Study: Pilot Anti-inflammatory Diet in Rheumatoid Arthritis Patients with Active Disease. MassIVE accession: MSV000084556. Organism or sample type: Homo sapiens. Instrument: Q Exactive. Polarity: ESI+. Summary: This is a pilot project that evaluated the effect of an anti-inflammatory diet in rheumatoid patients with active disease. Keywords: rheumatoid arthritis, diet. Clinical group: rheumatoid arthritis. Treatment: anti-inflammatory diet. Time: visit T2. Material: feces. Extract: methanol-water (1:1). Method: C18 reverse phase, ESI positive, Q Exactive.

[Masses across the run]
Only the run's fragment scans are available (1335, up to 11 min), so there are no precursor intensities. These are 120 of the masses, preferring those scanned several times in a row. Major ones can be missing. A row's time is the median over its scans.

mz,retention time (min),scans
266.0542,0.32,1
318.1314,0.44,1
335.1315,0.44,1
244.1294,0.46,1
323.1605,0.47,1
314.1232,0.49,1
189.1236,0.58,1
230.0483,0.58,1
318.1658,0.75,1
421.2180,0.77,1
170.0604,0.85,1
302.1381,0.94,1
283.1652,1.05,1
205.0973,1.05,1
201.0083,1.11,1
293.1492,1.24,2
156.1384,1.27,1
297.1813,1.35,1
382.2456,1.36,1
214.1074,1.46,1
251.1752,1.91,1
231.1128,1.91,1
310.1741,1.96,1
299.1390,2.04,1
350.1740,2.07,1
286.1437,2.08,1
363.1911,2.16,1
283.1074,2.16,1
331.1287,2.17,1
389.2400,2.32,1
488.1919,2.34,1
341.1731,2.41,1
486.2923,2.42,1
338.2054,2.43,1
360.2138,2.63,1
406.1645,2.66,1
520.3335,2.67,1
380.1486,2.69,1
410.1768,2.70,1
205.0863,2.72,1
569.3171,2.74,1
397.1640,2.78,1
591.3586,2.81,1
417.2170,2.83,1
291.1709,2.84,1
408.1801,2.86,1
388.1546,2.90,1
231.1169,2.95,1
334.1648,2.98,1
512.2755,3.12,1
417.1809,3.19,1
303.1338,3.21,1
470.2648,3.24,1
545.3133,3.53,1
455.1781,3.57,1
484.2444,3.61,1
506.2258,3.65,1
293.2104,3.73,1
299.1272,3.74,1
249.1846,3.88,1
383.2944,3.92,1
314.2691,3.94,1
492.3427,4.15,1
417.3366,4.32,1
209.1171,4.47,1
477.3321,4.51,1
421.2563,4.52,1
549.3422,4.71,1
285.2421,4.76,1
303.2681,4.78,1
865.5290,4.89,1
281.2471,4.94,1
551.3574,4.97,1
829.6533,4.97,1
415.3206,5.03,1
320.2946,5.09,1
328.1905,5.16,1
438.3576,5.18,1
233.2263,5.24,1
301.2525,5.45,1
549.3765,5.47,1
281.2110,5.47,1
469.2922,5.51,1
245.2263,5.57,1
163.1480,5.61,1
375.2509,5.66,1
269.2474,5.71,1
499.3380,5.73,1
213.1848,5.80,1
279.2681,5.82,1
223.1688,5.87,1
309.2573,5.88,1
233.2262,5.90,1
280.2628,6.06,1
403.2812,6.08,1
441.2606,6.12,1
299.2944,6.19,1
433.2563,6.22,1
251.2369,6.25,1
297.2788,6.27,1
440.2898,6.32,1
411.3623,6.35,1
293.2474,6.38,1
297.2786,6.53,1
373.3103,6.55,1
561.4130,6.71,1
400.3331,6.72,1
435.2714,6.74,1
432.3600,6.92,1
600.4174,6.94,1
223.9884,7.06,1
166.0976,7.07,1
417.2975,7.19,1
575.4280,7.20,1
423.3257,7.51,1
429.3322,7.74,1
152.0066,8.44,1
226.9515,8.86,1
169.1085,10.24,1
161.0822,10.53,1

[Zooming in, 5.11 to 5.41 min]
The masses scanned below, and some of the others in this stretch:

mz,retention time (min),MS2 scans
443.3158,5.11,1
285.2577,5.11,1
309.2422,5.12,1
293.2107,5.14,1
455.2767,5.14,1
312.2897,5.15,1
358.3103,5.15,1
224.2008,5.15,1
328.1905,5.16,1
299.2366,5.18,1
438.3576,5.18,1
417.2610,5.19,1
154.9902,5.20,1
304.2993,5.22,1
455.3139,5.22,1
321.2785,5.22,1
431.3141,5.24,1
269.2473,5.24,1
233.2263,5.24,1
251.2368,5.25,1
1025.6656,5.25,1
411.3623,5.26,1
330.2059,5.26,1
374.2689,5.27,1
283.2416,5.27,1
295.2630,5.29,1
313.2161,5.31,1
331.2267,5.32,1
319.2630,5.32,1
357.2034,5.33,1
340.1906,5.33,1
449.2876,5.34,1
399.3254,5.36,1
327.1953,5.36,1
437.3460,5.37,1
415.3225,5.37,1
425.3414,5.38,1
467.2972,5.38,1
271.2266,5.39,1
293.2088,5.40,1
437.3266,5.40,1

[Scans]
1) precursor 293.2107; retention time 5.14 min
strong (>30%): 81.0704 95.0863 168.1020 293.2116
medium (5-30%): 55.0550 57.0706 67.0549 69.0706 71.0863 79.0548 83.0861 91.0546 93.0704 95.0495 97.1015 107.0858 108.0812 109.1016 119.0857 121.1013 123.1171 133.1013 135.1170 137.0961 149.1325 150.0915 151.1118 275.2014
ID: Ion formula C18H29O3+; adduct and structure open.
Assigned peaks:
  55.0550: C4H7+
  57.0706: C4H9+
  67.0549: C5H7+
  69.0706: C5H9+
  71.0863: C5H11+
  79.0548: C6H7+
  81.0704: C6H9+
  83.0861: C6H11+
  91.0546: C7H7+
  93.0704: C7H9+
  95.0495: C6H7O+ loss of C12H22O2
  95.0863: C7H11+ loss of C11H18O3
  97.1015: C7H13+ loss of C11H16O3
  107.0858: C8H11+ loss of C10H18O3
  109.1016: C8H13+ loss of C10H16O3
  119.0857: C9H11+ loss of C9H18O3
  121.1013: C9H13+ loss of C9H16O3
  123.1171: C9H15+ loss of C9H14O3
  133.1013: C10H13+ loss of C8H16O3
  135.1170: C10H15+ loss of C8H14O3
  137.0961: C9H13O+ loss of C9H16O2
  149.1325: C11H17+ loss of C7H12O3
  151.1118: C10H15O+ loss of C8H14O2
  275.2014: C18H27O2+ loss of H2O
  293.2116: C18H29O3+ (precursor)

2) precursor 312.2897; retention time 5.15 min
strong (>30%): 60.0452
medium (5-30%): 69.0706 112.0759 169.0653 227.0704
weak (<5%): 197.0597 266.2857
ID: Ion C19H38NO2+, likely [M+H]+ of C19H37NO2; structure open.
Assigned peaks:
  60.0452: C2H6NO+
  69.0706: C5H9+
  112.0759: C6H10NO+
  266.2857: C18H36N+ loss of CH2O2

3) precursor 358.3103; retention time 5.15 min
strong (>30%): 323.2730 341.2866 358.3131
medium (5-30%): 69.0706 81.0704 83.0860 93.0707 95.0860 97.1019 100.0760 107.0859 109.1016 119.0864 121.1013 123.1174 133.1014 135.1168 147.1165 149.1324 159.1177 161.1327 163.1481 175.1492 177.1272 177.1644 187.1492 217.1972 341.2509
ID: Tentatively CC(CCC(N)=O)C1CCC2C3CCC4CC(O)CCC4(C)C3CCC12C or a related isomer (C24H41NO2, [M+H-H2O]+). Likely class: Steroids and steroid derivatives.
Ranked candidates for C24H41NO2 [M+H-H2O]+:
  0.28 CC(CCC(N)=O)C1CCC2C3CCC4CC(O)CCC4(C)C3CCC12C
  0.16 CC(CCC(N)=O)C1CCC2C3C(O)CC4CCCCC4(C)C3CCC12C
  0.56 none of these
Assigned peaks:
  69.0706: C5H9+
  81.0704: C6H9+
  83.0860: C6H11+
  93.0707: C7H9+
  95.0860: C7H11+
  97.1019: C7H13+
  100.0760: C5H10NO+
  107.0859: C8H11+
  109.1016: C8H13+
  119.0864: C9H11+
  121.1013: C9H13+
  123.1174: C9H15+
  133.1014: C10H13+
  135.1168: C10H15+
  147.1165: C11H15+
  149.1324: C11H17+
  159.1177: C12H15+ loss of C12H25NO
  161.1327: C12H17+ loss of C12H23NO
  163.1481: C12H19+ loss of C12H21NO
  175.1492: C13H19+ loss of C11H21NO
  177.1272: C12H17O+ loss of C12H23N
  177.1644: C13H21+ loss of C11H19NO
  187.1492: C14H19+ loss of C10H21NO
  323.2730: C24H35+ loss of H2O + NH3
  358.3131: C24H40NO+ (precursor)

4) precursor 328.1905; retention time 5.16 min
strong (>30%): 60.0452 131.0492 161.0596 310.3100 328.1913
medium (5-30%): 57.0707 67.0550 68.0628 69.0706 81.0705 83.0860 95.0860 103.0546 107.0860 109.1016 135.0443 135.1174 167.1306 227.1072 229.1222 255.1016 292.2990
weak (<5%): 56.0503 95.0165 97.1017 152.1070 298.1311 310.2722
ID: Ion formula C20H26NO3+; adduct and structure open.
Assigned peaks:
  56.0503: C3H6N+
  57.0707: C4H9+
  60.0452: C2H6NO+
  67.0550: C5H7+
  69.0706: C5H9+
  81.0705: C6H9+
  83.0860: C6H11+
  95.0860: C7H11+
  97.1017: C7H13+
  103.0546: C8H7+
  107.0860: C8H11+
  109.1016: C8H13+
  131.0492: C9H7O+ loss of C11H19NO2
  135.0443: C8H7O2+ loss of C12H19NO
  135.1174: C10H15+ loss of C10H11NO3
  152.1070: C9H14NO+ loss of C11H12O2
  161.0596: C10H9O2+ loss of C10H17NO
  227.1072: C15H15O2+ loss of C5H11NO
  229.1222: C15H17O2+ loss of C5H9NO
  255.1016: C16H15O3+ loss of C4H11N
  328.1913: C20H26NO3+ (precursor)

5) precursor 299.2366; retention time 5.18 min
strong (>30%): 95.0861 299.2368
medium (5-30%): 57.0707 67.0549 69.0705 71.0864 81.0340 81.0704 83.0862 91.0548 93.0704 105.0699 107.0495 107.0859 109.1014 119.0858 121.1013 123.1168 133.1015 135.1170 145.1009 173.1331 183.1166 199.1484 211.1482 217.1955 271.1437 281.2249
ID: Ion formula C21H31O+; adduct and structure open.
Assigned peaks:
  57.0707: C4H9+
  67.0549: C5H7+
  69.0705: C5H9+
  71.0864: C5H11+
  81.0340: C5H5O+
  81.0704: C6H9+
  83.0862: C6H11+
  91.0548: C7H7+
  93.0704: C7H9+
  95.0861: C7H11+
  105.0699: C8H9+ loss of C13H22O
  107.0495: C7H7O+ loss of C14H24
  107.0859: C8H11+ loss of C13H20O
  109.1014: C8H13+ loss of C13H18O
  119.0858: C9H11+ loss of C12H20O
  121.1013: C9H13+ loss of C12H18O
  123.1168: C9H15+ loss of C12H16O
  133.1015: C10H13+ loss of C11H18O
  135.1170: C10H15+ loss of C11H16O
  145.1009: C11H13+ loss of C10H18O
  173.1331: C13H17+ loss of C8H14O
  183.1166: C14H15+ loss of C7H16O
  199.1484: C15H19+ loss of C6H12O
  211.1482: C16H19+ loss of C5H12O
  217.1955: C16H25+ loss of C5H6O
  299.2368: C21H31O+ (precursor)

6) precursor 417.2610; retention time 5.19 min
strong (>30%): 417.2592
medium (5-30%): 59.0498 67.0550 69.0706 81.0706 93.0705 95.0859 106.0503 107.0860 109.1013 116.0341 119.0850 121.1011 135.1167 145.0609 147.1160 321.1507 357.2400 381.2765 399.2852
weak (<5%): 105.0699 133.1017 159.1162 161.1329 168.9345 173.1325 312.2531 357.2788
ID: Mass differences fit C2H4O2 to 357.2400. Fragments with one fitting formula: 173.1325 C13H17+, 161.1329 C12H17+, 145.0609 C5H9N2O3+, 135.1167 C10H15+, 133.1017 C10H13+, 121.1011 C9H13+, 116.0341 C4H6NO3+, 109.1013 C8H13+, 107.0860 C8H11+, 106.0503 C3H8NO3+, 105.0699 C8H9+, 95.0859 C7H11+, 93.0705 C7H9+, 81.0706 C6H9+, 69.0706 C5H9+, 67.0550 C5H7+, 59.0498 C3H7O+. Formula: undetermined. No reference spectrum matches.

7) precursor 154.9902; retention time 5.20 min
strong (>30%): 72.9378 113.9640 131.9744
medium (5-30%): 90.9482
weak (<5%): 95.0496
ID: Likely inorganic or metal-containing ion.

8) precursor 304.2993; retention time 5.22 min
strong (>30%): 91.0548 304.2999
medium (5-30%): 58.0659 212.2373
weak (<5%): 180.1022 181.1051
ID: [M]+ of C21H38N: Benzododecinium, CCCCCCCCCCCC[N+](C)(C)Cc1ccccc1, or an isomer much like it. Likely class: Benzene and substituted derivatives.
Assigned peaks:
  58.0659: C3H8N+
  91.0548: C7H7+
  212.2373: C14H30N+ loss of C7H8
  304.2999: C21H38N+ (precursor)

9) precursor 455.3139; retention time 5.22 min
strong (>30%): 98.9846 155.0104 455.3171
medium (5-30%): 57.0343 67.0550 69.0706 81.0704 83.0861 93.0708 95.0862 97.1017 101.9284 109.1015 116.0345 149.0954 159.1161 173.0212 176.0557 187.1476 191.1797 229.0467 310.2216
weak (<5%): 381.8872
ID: Fragments with one fitting formula: 116.0345 C4H6NO3+, 109.1015 C8H13+, 97.1017 C7H13+, 95.0862 C7H11+, 83.0861 C6H11+, 81.0704 C6H9+, 69.0706 C5H9+, 67.0550 C5H7+, 57.0343 C3H5O+. Ranked ion formulas (unconfirmed): C22H48O7P+, score 0.18. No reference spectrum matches.

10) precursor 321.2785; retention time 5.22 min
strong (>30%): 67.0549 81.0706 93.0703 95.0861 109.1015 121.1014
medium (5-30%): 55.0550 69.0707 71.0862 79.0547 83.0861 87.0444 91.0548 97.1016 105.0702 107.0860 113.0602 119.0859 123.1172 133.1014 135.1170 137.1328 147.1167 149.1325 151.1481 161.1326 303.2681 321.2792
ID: Ion formula C21H37O2+; adduct and structure open.
Assigned peaks:
  55.0550: C4H7+
  67.0549: C5H7+
  69.0707: C5H9+
  71.0862: C5H11+
  79.0547: C6H7+
  81.0706: C6H9+
  83.0861: C6H11+
  87.0444: C4H7O2+
  91.0548: C7H7+
  93.0703: C7H9+
  95.0861: C7H11+
  97.1016: C7H13+
  105.0702: C8H9+
  107.0860: C8H11+
  109.1015: C8H13+
  113.0602: C6H9O2+
  119.0859: C9H11+
  121.1014: C9H13+
  123.1172: C9H15+ loss of C12H22O2
  133.1014: C10H13+ loss of C11H24O2
  135.1170: C10H15+ loss of C11H22O2
  137.1328: C10H17+ loss of C11H20O2
  147.1167: C11H15+ loss of C10H22O2
  149.1325: C11H17+ loss of C10H20O2
  151.1481: C11H19+ loss of C10H18O2
  161.1326: C12H17+ loss of C9H20O2
  303.2681: C21H35O+ loss of H2O
  321.2792: C21H37O2+ (precursor)

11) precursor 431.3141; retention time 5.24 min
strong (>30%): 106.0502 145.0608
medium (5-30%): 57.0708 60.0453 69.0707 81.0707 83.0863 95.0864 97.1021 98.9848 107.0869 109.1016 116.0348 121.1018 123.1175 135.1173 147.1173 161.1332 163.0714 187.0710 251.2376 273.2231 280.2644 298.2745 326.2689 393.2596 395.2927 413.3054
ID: Best ion formula, uncertain: C27H43O4+. This scan alone may not settle the call. Some main peaks are unassigned, so the spectrum may be mixed.

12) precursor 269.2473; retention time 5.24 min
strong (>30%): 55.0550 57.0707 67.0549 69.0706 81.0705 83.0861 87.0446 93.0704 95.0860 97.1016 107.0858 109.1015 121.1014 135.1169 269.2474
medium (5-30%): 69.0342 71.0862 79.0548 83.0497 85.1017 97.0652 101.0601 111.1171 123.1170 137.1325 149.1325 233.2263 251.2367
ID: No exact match. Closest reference: FA 16:1 ([M+H]+ 255.2319), shifted by +14.0157 (+CH2). So [M+H]+ of C17H32O2. Suggests one more CH2 (methylated form or homolog). Treat the relationship as a lead only.
Assigned peaks:
  55.0550: C4H7+
  57.0707: C4H9+
  67.0549: C5H7+
  69.0706: C5H9+
  71.0862: C5H11+ loss of C12H22O2
  79.0548: C6H7+
  81.0705: C6H9+ loss of C11H24O2
  83.0497: C5H7O+ loss of C12H26O
  83.0861: C6H11+ loss of C11H22O2
  85.1017: C6H13+ loss of C11H20O2
  93.0704: C7H9+
  95.0860: C7H11+ loss of C10H22O2
  97.0652: C6H9O+ loss of C11H24O
  97.1016: C7H13+ loss of C10H20O2
  107.0858: C8H11+
  109.1015: C8H13+ loss of C9H20O2
  111.1171: C8H15+ loss of C9H18O2
  121.1014: C9H13+
  123.1170: C9H15+ loss of C8H18O2
  135.1169: C10H15+
  137.1325: C10H17+ loss of C7H16O2
  233.2263: C17H29+ loss of 2 H2O
  251.2367: C17H31O+ loss of H2O
  269.2474: C17H33O2+ (precursor)

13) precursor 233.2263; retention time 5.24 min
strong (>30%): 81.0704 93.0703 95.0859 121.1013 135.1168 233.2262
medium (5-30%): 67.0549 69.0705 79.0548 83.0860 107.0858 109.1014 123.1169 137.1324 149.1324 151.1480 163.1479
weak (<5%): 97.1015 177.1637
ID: Appears at about the same time as scan 12, and together they fit one molecule, C17H32O2, as [M+H]+ there and [M+H-2H2O]+ here. The ion is then C17H29+.
Assigned peaks:
  67.0549: C5H7+ loss of C12H22
  69.0705: C5H9+ loss of C12H20
  79.0548: C6H7+ loss of C11H22
  81.0704: C6H9+ loss of C11H20
  83.0860: C6H11+ loss of C11H18
  93.0703: C7H9+ loss of C10H20
  95.0859: C7H11+ loss of C10H18
  97.1015: C7H13+ loss of C10H16
  107.0858: C8H11+ loss of C9H18
  109.1014: C8H13+ loss of C9H16
  121.1013: C9H13+ loss of C8H16
  123.1169: C9H15+ loss of C8H14
  135.1168: C10H15+ loss of C7H14
  137.1324: C10H17+ loss of C7H12
  149.1324: C11H17+ loss of C6H12
  151.1480: C11H19+ loss of C6H10
  163.1479: C12H19+ loss of C5H10
  177.1637: C13H21+ loss of C4H8
  233.2262: C17H29+ (precursor)

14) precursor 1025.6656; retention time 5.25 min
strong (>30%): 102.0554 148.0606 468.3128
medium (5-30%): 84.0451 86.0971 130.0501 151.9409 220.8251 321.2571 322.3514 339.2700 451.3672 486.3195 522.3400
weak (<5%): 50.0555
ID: Fragments with one fitting formula: 130.0501 C5H8NO3+, 102.0554 C4H8NO2+, 86.0971 C5H12N+, 84.0451 C4H6NO+. Commonly read as 84.0451 (glutamate or glutamine fragment), though other structures fit. Formula: undetermined. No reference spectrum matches.

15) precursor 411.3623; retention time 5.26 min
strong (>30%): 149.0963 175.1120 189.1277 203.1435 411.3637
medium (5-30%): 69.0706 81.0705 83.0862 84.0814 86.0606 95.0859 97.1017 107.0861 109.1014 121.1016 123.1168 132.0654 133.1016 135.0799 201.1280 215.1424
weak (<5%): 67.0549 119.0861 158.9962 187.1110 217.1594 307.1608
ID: Fragments with one fitting formula: 149.0963 C10H13O+, 133.1016 C10H13+, 132.0654 C5H10NO3+, 123.1168 C9H15+, 121.1016 C9H13+, 109.1014 C8H13+, 107.0861 C8H11+, 97.1017 C7H13+, 95.0859 C7H11+, 86.0606 C4H8NO+, 84.0814 C5H10N+, 83.0862 C6H11+, 81.0705 C6H9+, 69.0706 C5H9+. Commonly read as 84.0814 (lysine or pipecolate immonium), though other structures fit. Formula: undetermined. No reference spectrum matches.

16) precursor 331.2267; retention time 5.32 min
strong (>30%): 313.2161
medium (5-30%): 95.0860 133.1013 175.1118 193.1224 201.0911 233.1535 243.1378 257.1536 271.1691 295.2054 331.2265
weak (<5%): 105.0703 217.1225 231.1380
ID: Tentatively 11-Hydroxy-THC, CCCCCc1cc(O)c2c(c1)OC(C)(C)C1CCC(CO)=CC21 or a related isomer (C21H30O3, [M+H]+).
Ranked candidates for C21H30O3 [M+H]+:
  0.37 11-Hydroxy-THC, CCCCCc1cc(O)c2c(c1)OC(C)(C)C1CCC(CO)=CC21
  0.18 7-Hydroxycannabidiol, C=C(C)C1CCC(CO)=CC1c1c(O)cc(CCCCC)cc1O
  0.11 8-Hydroxy-delta-9-THC, CCCCCc1cc(O)c2c(c1)OC(C)(C)C1CC(O)C(C)=CC21
  0.09 6beta-hydroxycannabidiol, C=C(C)C1CC(O)C(C)=CC1c1c(O)cc(CCCCC)cc1O
  0.04 CCCCCc1cc(O)c2c(c1)OC(C)(C)C1CC=C(C)C(O)C21
  0.21 none of these
Assigned peaks:
  95.0860: C7H11+
  105.0703: C8H9+
  133.1013: C10H13+ loss of C11H18O3
  175.1118: C12H15O+ loss of C9H16O2
  193.1224: C12H17O2+ loss of C9H14O
  201.0911: C13H13O2+ loss of C8H18O
  217.1225: C14H17O2+ loss of C7H14O
  231.1380: C15H19O2+ loss of C6H12O
  233.1535: C15H21O2+ loss of C6H10O
  243.1378: C16H19O2+ loss of C5H12O
  257.1536: C17H21O2+ loss of C4H10O
  271.1691: C18H23O2+ loss of C3H8O
  295.2054: C21H27O+ loss of 2 H2O
  313.2161: C21H29O2+ loss of H2O
  331.2265: C21H31O3+ (precursor)

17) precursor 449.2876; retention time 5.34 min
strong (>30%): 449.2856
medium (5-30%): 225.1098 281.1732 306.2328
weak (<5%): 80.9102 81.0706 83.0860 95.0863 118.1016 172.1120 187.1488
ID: Fragments with one fitting formula: 172.1120 C12H14N+, 95.0863 C7H11+, 83.0860 C6H11+, 81.0706 C6H9+. Ranked ion formulas (unconfirmed): C24H42NaO6+, score 0.17. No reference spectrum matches.

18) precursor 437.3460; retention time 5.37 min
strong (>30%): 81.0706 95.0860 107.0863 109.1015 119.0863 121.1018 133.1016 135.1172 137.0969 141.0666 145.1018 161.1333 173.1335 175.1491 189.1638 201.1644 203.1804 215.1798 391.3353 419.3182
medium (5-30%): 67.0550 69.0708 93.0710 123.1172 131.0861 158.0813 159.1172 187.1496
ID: Fragments with one fitting formula: 173.1335 C13H17+, 161.1333 C12H17+, 159.1172 C12H15+, 158.0813 C7H12NO3+, 145.1018 C11H13+, 141.0666 C6H9N2O2+, 137.0969 C9H13O+, 135.1172 C10H15+, 133.1016 C10H13+, 131.0861 C10H11+, 123.1172 C9H15+, 121.1018 C9H13+, 119.0863 C9H11+, 109.1015 C8H13+, 107.0863 C8H11+, 95.0860 C7H11+, 81.0706 C6H9+, 67.0550 C5H7+. Ranked ion formulas (unconfirmed): C23H49O7+, score 0.19. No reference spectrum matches.

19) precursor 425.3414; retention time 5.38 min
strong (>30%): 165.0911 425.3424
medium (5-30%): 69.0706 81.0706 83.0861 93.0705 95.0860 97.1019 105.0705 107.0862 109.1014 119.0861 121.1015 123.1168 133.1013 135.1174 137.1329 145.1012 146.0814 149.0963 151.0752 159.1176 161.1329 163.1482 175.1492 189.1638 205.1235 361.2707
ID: Tentatively alpha-Tocotrienol, CC(C)=CCCC(C)=CCCC(C)=CCCC1(C)CCc2c(C)c(O)c(C)c(C)c2O1 or a related isomer (C29H44O2, [M+H]+). Likely class: Prenol lipids.
Ranked candidates:
  0.46 alpha-Tocotrienol, CC(C)=CCCC(C)=CCCC(C)=CCCC1(C)CCc2c(C)c(O)c(C)c(C)c2O1 as [M+H]+
  0.07 C=C(CCC=C(C)CCC=C(C)CCC=C(C)C)CCc1c(C)c(O)c(C)c(C)c1O as [M+H]+
  0.05 CC(C)=CCCC(C)=CCCC(C)=CCCC(C)(O)CCc1c(C)c(O)c(C)c(C)c1O as [M+H-H2O]+
  0.04 C=CC(=C(C)CCC=C(C)CCCC(C)C)C1(C)CCc2c(C)c(O)c(C)c(C)c2O1 as [M+H]+
  0.04 CC(C)=CCCC(C)=CCCC(C)=CCCC(C)(O)CCc1c(C)c(C)c(O)c(O)c1C as [M+H-H2O]+
  0.34 none of these
Assigned peaks:
  69.0706: C5H9+
  81.0706: C6H9+
  83.0861: C6H11+
  93.0705: C7H9+
  95.0860: C7H11+
  97.1019: C7H13+
  105.0705: C8H9+
  107.0862: C8H11+
  109.1014: C8H13+
  119.0861: C9H11+
  121.1015: C9H13+
  123.1168: C9H15+
  133.1013: C10H13+
  135.1174: C10H15+
  137.1329: C10H17+
  145.1012: C11H13+
  149.0963: C10H13O+
  151.0752: C9H11O2+
  159.1176: C12H15+
  161.1329: C12H17+
  163.1482: C12H19+
  165.0911: C10H13O2+
  175.1492: C13H19+
  189.1638: C14H21+
  205.1235: C13H17O2+
  425.3424: C29H45O2+ (precursor)

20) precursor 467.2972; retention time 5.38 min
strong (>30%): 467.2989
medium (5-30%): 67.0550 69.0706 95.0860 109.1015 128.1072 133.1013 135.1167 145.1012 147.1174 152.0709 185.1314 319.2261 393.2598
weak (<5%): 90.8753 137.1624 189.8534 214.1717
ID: Fragments with one fitting formula: 152.0709 C8H10NO2+, 147.1174 C11H15+, 145.1012 C11H13+, 135.1167 C10H15+, 133.1013 C10H13+, 128.1072 C7H14NO+, 109.1015 C8H13+, 95.0860 C7H11+, 69.0706 C5H9+, 67.0550 C5H7+. Formula: undetermined. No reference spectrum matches.

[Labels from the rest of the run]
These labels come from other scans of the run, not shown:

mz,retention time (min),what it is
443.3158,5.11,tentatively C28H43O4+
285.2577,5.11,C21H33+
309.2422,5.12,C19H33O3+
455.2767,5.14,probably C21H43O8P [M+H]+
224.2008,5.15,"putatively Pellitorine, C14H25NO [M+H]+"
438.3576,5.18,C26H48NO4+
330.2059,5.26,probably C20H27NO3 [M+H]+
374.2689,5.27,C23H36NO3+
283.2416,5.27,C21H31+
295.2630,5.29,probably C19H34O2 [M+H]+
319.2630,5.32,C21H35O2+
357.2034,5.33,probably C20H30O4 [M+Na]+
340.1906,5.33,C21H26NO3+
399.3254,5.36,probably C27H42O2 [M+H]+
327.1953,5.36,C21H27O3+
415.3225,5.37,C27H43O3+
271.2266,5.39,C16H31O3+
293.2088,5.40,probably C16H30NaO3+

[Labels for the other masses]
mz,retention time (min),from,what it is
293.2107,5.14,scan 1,C18H29O3+
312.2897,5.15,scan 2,probably C19H37NO2 [M+H]+
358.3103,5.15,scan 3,"tentatively CC(CCC(N)=O)C1CCC2C3CCC4CC(O)CCC4(C)C3CCC12C or an isomer, C24H41NO2 [M+H-H2O]+"
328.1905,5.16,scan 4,C20H26NO3+
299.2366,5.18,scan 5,C21H31O+
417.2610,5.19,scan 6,unknown
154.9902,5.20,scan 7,probably an inorganic or metal-containing ion
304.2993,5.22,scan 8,"Benzododecinium or an isomer, C21H38N [M]+, usually a lab contaminant"
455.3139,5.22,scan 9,unknown
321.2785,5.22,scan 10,C21H37O2+
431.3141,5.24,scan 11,tentatively C27H43O4+ (the spectrum may be mixed)
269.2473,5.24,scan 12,probably C17H32O2 [M+H]+
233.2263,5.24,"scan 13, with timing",probably [M+H-2H2O]+ of the molecule that gives 269.2473 (C17H32O2)
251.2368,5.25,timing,probably [M+H-H2O]+ of the molecule that gives 269.2473 (C17H32O2)
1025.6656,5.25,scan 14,unknown
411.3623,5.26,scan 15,unknown
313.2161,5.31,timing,probably [M+H-H2O]+ of the molecule that gives 331.2267 (tentatively 11-Hydroxy-THC or an isomer)
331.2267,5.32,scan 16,"tentatively 11-Hydroxy-THC or an isomer, C21H30O3 [M+H]+"
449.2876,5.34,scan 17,unknown
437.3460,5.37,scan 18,unknown
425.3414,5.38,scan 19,"tentatively alpha-Tocotrienol or an isomer, C29H44O2 [M+H]+"
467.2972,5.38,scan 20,unknown
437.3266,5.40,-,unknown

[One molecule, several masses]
- At 5.24 min, 3 masses probably come from one molecule, C17H32O2: 269.2473 [M+H]+, 251.2368 [M+H-H2O]+ and 233.2263 [M+H-2H2O]+.
- At 5.32 min, 2 masses probably come from one molecule, tentatively 11-Hydroxy-THC or an isomer (C21H30O3): 331.2267 [M+H]+ and 313.2161 [M+H-H2O]+.